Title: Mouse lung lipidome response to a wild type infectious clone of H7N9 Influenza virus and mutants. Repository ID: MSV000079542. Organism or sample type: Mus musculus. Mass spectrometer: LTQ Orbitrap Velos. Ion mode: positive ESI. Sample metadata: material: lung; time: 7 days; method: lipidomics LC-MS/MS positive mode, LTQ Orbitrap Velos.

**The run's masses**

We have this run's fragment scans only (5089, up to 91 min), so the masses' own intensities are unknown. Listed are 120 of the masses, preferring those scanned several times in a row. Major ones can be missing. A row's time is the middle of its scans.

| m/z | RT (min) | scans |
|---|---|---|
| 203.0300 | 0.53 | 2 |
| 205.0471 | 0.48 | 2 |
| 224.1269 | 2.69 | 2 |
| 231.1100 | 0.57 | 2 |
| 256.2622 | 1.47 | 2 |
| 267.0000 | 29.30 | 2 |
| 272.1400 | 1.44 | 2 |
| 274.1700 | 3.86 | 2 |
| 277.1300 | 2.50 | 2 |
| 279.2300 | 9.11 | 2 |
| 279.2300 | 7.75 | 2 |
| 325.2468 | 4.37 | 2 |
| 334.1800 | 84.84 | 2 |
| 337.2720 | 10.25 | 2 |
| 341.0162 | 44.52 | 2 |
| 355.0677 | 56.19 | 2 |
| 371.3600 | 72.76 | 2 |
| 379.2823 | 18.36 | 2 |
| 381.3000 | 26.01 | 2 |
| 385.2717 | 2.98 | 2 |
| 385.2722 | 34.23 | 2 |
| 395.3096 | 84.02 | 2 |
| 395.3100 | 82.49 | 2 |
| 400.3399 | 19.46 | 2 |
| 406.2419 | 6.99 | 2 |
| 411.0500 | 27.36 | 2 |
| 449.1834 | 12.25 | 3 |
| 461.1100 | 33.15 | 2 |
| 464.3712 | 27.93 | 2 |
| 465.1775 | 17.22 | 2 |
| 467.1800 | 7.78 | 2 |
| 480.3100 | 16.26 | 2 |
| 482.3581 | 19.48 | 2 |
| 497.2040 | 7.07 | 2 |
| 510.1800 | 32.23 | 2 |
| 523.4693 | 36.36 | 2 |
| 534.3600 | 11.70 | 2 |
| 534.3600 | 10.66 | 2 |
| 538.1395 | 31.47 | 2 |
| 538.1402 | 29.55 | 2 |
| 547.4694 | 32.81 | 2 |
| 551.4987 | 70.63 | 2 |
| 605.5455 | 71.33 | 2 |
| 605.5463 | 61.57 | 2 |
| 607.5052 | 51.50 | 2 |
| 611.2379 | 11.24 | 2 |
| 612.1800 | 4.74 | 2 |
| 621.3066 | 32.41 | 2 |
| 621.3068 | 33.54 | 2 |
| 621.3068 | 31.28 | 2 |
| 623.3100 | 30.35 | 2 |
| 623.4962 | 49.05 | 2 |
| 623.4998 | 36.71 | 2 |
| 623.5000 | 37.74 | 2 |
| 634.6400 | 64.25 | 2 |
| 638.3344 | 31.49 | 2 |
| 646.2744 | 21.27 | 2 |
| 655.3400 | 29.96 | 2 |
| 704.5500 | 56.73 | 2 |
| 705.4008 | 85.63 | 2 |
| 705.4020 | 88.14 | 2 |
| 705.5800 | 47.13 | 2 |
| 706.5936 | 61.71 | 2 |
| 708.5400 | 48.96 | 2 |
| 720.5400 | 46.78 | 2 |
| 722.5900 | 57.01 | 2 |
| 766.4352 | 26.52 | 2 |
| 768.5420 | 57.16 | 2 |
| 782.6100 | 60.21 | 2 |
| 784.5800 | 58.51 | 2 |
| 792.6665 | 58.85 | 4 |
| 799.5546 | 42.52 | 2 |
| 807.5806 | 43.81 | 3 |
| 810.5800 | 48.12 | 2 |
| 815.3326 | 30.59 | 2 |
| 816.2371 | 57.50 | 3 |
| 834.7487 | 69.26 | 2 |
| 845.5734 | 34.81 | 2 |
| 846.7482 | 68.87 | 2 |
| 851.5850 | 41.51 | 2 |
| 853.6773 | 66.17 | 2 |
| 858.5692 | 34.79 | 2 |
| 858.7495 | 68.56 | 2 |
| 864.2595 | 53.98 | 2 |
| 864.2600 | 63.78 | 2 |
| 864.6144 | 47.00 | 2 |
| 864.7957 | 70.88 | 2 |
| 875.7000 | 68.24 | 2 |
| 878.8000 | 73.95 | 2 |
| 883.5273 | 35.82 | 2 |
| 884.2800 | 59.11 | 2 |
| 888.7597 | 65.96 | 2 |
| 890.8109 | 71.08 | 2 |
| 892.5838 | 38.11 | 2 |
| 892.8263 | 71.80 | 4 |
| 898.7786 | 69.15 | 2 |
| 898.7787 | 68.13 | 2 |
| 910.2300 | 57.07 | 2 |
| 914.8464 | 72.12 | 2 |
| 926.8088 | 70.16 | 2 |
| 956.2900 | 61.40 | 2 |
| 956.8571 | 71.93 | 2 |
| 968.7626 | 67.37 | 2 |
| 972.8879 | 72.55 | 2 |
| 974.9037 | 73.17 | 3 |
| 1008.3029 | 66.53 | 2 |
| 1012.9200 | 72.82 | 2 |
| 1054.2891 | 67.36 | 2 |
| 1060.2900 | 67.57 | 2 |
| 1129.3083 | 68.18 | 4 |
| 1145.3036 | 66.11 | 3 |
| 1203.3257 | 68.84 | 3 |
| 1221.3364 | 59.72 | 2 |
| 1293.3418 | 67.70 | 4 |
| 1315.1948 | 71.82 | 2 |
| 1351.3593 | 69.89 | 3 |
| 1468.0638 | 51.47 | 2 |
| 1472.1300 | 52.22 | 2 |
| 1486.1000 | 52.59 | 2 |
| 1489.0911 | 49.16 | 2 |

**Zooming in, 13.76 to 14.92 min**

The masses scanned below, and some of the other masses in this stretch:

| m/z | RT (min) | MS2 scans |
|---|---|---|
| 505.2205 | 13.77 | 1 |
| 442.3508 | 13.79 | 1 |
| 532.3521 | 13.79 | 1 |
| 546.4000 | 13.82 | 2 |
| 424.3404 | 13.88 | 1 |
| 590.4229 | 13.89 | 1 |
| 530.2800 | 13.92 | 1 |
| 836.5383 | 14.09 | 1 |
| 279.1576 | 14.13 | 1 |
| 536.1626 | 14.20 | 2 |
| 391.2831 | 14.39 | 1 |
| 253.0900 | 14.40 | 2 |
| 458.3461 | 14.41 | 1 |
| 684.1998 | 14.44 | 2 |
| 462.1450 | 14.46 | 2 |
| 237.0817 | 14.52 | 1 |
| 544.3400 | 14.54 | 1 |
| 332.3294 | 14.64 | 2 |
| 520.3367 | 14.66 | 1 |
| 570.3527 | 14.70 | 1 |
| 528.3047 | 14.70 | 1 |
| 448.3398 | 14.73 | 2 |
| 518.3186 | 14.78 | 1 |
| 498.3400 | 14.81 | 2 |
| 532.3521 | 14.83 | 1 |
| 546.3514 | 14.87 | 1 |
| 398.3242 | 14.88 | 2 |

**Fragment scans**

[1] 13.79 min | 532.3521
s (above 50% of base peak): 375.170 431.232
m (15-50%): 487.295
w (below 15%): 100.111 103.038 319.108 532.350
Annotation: Mass differences fit C2H7N to 487.295. Ranked ion formulas (unconfirmed): C31H51NO4P+ 0.40. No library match.

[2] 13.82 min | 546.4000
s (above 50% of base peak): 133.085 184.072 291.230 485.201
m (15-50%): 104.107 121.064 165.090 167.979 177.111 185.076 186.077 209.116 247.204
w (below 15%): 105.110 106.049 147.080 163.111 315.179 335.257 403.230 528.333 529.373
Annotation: Fragments with one fitting formula: 163.111 C11H15O+, 133.085 C6H13O3+, 121.064 C8H9O+, 106.049 C3H8NO3+, 104.107 C5H14NO+. Formula: undetermined. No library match.

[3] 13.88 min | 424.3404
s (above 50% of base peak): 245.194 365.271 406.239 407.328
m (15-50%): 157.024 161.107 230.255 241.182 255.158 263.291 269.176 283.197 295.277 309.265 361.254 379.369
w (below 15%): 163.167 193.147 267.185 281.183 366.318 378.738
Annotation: Tentative composition C25H46NO4+. This scan alone may not settle the call.

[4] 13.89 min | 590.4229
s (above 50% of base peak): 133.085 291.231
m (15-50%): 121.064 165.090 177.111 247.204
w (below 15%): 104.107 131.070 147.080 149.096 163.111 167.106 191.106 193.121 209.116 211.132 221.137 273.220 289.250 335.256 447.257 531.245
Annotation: [M+NH4]+ of C31H56O9; a weak lead is CCCCCCCCCc1ccc(OCCOCCOCCOCCOCCOCCOCCOCCO)cc1 or something close to it. Class: Phenol ethers.
Peak formulas, by exact mass:
447.257: C22H39O9+
291.231: C19H31O2+
273.220: C19H29O+
247.204: C17H27O+
209.116: C12H17O3+
191.106: C12H15O2+
165.090: C10H13O2+
163.111: C11H15O+
149.096: C10H13O+
147.080: C10H11O+
131.070: C6H11O3+
121.064: C8H9O+
Structure candidates for C31H56O9 [M+NH4]+, most likely first:
CCCCCCCCCc1ccc(OCCOCCOCCOCCOCCOCCOCCOCCO)cc1 (0.23)
CCCCCCC(C)(C)c1ccc(OCCOCCOCCOCCOCCOCCOCCOCCO)cc1 (0.08)
CCCCC(CCCC)c1ccc(OCCOCCOCCOCCOCCOCCOCCOCCO)cc1 (0.04)
CCC(C)CCC(CC)c1ccc(OCCOCCOCCOCCOCCOCCOCCOCCO)cc1 (0.04)
something else (0.61)

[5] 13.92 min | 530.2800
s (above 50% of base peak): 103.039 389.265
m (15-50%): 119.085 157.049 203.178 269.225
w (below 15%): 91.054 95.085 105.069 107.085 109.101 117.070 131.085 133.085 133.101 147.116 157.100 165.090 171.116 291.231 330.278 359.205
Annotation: Fragments with one fitting formula: 171.116 C13H15+, 157.100 C12H13+, 147.116 C11H15+, 133.101 C10H13+, 133.085 C6H13O3+, 131.085 C10H11+, 119.085 C9H11+, 117.070 C9H9+, 109.101 C8H13+, 107.085 C8H11+, 105.069 C8H9+, 103.039 C4H7O3+, 95.085 C7H11+, 91.054 C7H7+. Formula: undetermined. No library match.

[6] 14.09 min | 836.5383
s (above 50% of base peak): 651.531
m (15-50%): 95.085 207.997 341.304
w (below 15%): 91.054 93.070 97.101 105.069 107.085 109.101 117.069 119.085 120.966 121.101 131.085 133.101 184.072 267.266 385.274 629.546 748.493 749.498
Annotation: Lipid: PS 40:6 (C46H78NO10P, [M+H]+). Only the total of carbons and double bonds is known.
Peak formulas, by exact mass:
629.546: C41H73O4+
341.304: C21H41O3+
267.266: C18H35O+
133.101: C10H13+
131.085: C10H11+
121.101: C9H13+
119.085: C9H11+
117.069: C9H9+
109.101: C8H13+
107.085: C8H11+
105.069: C8H9+
97.101: C7H13+
95.085: C7H11+
93.070: C7H9+
91.054: C7H7+

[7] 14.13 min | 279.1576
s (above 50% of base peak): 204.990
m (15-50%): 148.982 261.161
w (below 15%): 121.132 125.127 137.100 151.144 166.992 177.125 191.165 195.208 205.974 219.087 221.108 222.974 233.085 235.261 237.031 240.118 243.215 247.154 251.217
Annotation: Composition C16H23O4+; not identified further. This scan alone may not settle the call. Some main peaks are unassigned, so the spectrum may be mixed.

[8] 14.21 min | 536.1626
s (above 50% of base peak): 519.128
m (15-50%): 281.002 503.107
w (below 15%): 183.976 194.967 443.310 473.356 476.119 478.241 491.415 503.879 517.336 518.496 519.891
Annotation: Likely siloxane background ion. This scan alone may not settle the call.

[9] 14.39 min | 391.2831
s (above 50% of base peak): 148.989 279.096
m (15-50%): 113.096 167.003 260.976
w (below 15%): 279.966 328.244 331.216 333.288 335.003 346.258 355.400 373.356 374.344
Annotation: Tentative composition C24H39O4+. This scan alone may not settle the call. Some main peaks are unassigned, so the spectrum may be mixed.

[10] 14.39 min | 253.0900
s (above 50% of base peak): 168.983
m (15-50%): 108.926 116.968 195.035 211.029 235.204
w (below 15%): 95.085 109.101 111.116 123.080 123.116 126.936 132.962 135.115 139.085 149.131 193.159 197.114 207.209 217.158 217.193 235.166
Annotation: Fragments with one fitting formula: 149.131 C11H17+, 123.116 C9H15+, 111.116 C8H15+, 109.101 C8H13+, 95.085 C7H11+. Formula: undetermined. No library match.

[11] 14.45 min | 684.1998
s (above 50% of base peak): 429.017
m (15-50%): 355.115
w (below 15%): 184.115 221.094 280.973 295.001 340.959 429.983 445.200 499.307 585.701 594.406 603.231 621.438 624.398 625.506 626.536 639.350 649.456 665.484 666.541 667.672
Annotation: Likely siloxane background ion. This scan alone may not settle the call.

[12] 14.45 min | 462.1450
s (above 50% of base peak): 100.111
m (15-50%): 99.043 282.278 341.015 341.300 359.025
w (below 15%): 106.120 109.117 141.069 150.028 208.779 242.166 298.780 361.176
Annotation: Fragments with one fitting formula: 141.069 C11H9+, 100.111 C6H14N+. Formula: undetermined. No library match.

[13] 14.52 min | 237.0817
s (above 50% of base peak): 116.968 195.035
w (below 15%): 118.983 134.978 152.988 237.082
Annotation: Likely inorganic or metal-containing ion.

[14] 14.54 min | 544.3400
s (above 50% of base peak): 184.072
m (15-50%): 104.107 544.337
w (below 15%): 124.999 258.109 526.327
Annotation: Likely the lipid LPC 20:4 (C28H50NO7P, [M+H]+).
Peak formulas, by exact mass:
544.337: C28H51NO7P+ precursor
526.327: C28H49NO6P+ loss of H2O
184.072: C5H15NO4P+
104.107: C5H14NO+

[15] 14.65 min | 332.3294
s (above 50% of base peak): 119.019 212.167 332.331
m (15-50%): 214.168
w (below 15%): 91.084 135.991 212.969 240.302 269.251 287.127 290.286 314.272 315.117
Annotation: Tentative composition C23H42N+. This scan alone may not settle the call. Some main peaks are unassigned, so the spectrum may be mixed.

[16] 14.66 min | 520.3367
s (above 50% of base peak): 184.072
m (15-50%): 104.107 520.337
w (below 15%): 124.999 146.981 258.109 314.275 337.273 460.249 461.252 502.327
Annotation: Ion C26H51NO7P+, likely [M+H]+ of C26H50NO7P; structure open. Class: Glycerophospholipids.
Peak formulas, by exact mass:
520.337: C26H51NO7P+ precursor
502.327: C26H49NO6P+ loss of H2O
184.072: C5H15NO4P+
104.107: C5H14NO+

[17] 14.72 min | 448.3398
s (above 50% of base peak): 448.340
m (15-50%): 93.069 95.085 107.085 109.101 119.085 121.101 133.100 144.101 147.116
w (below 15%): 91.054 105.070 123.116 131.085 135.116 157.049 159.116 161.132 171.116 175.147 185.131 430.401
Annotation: Composition C27H46NO4+; not identified further.
Peak formulas, by exact mass:
448.340: C27H46NO4+ precursor
185.131: C14H17+
175.147: C13H19+
171.116: C13H15+
161.132: C12H17+
159.116: C12H15+
157.049: C7H9O4+
147.116: C11H15+
144.101: C7H14NO2+
135.116: C10H15+
133.100: C10H13+
131.085: C10H11+
123.116: C9H15+
121.101: C9H13+
119.085: C9H11+
109.101: C8H13+
107.085: C8H11+
105.070: C8H9+
95.085: C7H11+
93.069: C7H9+
91.054: C7H7+

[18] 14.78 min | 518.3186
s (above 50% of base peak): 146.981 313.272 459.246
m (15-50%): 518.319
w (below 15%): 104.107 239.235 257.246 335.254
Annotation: Ion C24H50NNaO7P+, likely [M+Na]+ of C24H50NO7P; structure open. Class: Glycerophospholipids.
Peak formulas, by exact mass:
518.319: C24H50NNaO7P+ precursor
459.246: C21H41NaO7P+ loss of C3H9N
313.272: C19H37O3+
146.981: C2H5NaO4P+

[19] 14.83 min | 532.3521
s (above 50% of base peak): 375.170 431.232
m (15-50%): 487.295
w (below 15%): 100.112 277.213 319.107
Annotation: Mass differences fit C2H7N to 487.295. Ranked ion formulas (unconfirmed): C31H51NO4P+ 0.34. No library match.

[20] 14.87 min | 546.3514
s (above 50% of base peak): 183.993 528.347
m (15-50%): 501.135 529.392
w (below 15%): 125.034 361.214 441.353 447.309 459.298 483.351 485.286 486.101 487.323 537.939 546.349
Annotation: Tentative composition C28H53NO7P+. This scan alone may not settle the call.

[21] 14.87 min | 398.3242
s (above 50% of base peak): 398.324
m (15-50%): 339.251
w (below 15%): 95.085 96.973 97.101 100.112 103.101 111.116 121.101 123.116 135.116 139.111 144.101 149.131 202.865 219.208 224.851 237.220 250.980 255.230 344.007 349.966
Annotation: Composition C23H44NO4+; not identified further. Class: Fatty Acyls.
Peak formulas, by exact mass:
398.324: C23H44NO4+ precursor
339.251: C20H35O4+ loss of C3H9N
255.230: C16H31O2+
237.220: C16H29O+
144.101: C7H14NO2+
139.111: C9H15O+
135.116: C10H15+
123.116: C9H15+
121.101: C9H13+
111.116: C8H15+
100.112: C6H14N+
97.101: C7H13+
95.085: C7H11+

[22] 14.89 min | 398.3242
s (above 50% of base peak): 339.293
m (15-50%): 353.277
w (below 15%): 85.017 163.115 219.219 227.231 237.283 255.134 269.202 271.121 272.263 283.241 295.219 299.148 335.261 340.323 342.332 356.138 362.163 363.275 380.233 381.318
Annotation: Composition C23H44NO4+; not identified further. This scan alone may not settle the call. Some main peaks are unassigned, so the spectrum may be mixed.

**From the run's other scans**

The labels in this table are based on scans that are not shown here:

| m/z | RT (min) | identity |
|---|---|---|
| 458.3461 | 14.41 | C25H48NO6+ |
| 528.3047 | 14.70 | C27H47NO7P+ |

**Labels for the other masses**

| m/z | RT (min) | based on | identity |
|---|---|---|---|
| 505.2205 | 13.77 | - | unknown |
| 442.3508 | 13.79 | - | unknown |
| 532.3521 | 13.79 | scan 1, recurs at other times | unknown (perhaps background, or a peak's tail) |
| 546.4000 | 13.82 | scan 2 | unknown |
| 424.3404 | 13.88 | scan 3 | tentatively C25H46NO4+ |
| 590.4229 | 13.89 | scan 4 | tentatively CCCCCCCCCc1ccc(OCCOCCOCCOCCOCCOCCOCCOCCO)cc1 or an isomer, C31H56O9 [M+NH4]+, usually a lab contaminant |
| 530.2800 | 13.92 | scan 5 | unknown |
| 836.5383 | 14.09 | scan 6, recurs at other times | PS 40:6, C46H78NO10P [M+H]+ (perhaps background, or a peak's tail) |
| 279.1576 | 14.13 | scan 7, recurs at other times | probably C16H23O4+ (the spectrum may be mixed) (perhaps background, or a peak's tail) |
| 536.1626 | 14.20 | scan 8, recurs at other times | probably a siloxane background ion (perhaps background, or a peak's tail) |
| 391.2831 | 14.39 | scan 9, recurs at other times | tentatively C24H39O4+ (the spectrum may be mixed) (perhaps background, or a peak's tail) |
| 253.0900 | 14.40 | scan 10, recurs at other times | unknown (perhaps background, or a peak's tail) |
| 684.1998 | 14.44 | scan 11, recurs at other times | probably a siloxane background ion (perhaps background, or a peak's tail) |
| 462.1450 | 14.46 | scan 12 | unknown |
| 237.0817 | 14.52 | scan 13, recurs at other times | probably an inorganic or metal-containing ion (perhaps background, or a peak's tail) |
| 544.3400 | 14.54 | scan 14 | likely LPC 20:4, C28H50NO7P [M+H]+ |
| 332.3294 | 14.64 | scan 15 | tentatively C23H42N+ (the spectrum may be mixed) |
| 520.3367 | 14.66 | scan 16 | probably C26H50NO7P [M+H]+ |
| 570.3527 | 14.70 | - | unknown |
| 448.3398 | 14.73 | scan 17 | C27H46NO4+ |
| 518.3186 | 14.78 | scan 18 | probably C24H50NO7P [M+Na]+ |
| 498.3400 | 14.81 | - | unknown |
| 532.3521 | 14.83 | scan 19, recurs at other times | unknown (perhaps background, or a peak's tail) |
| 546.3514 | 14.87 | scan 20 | tentatively C28H53NO7P+ |
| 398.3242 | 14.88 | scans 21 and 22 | C23H44NO4+ |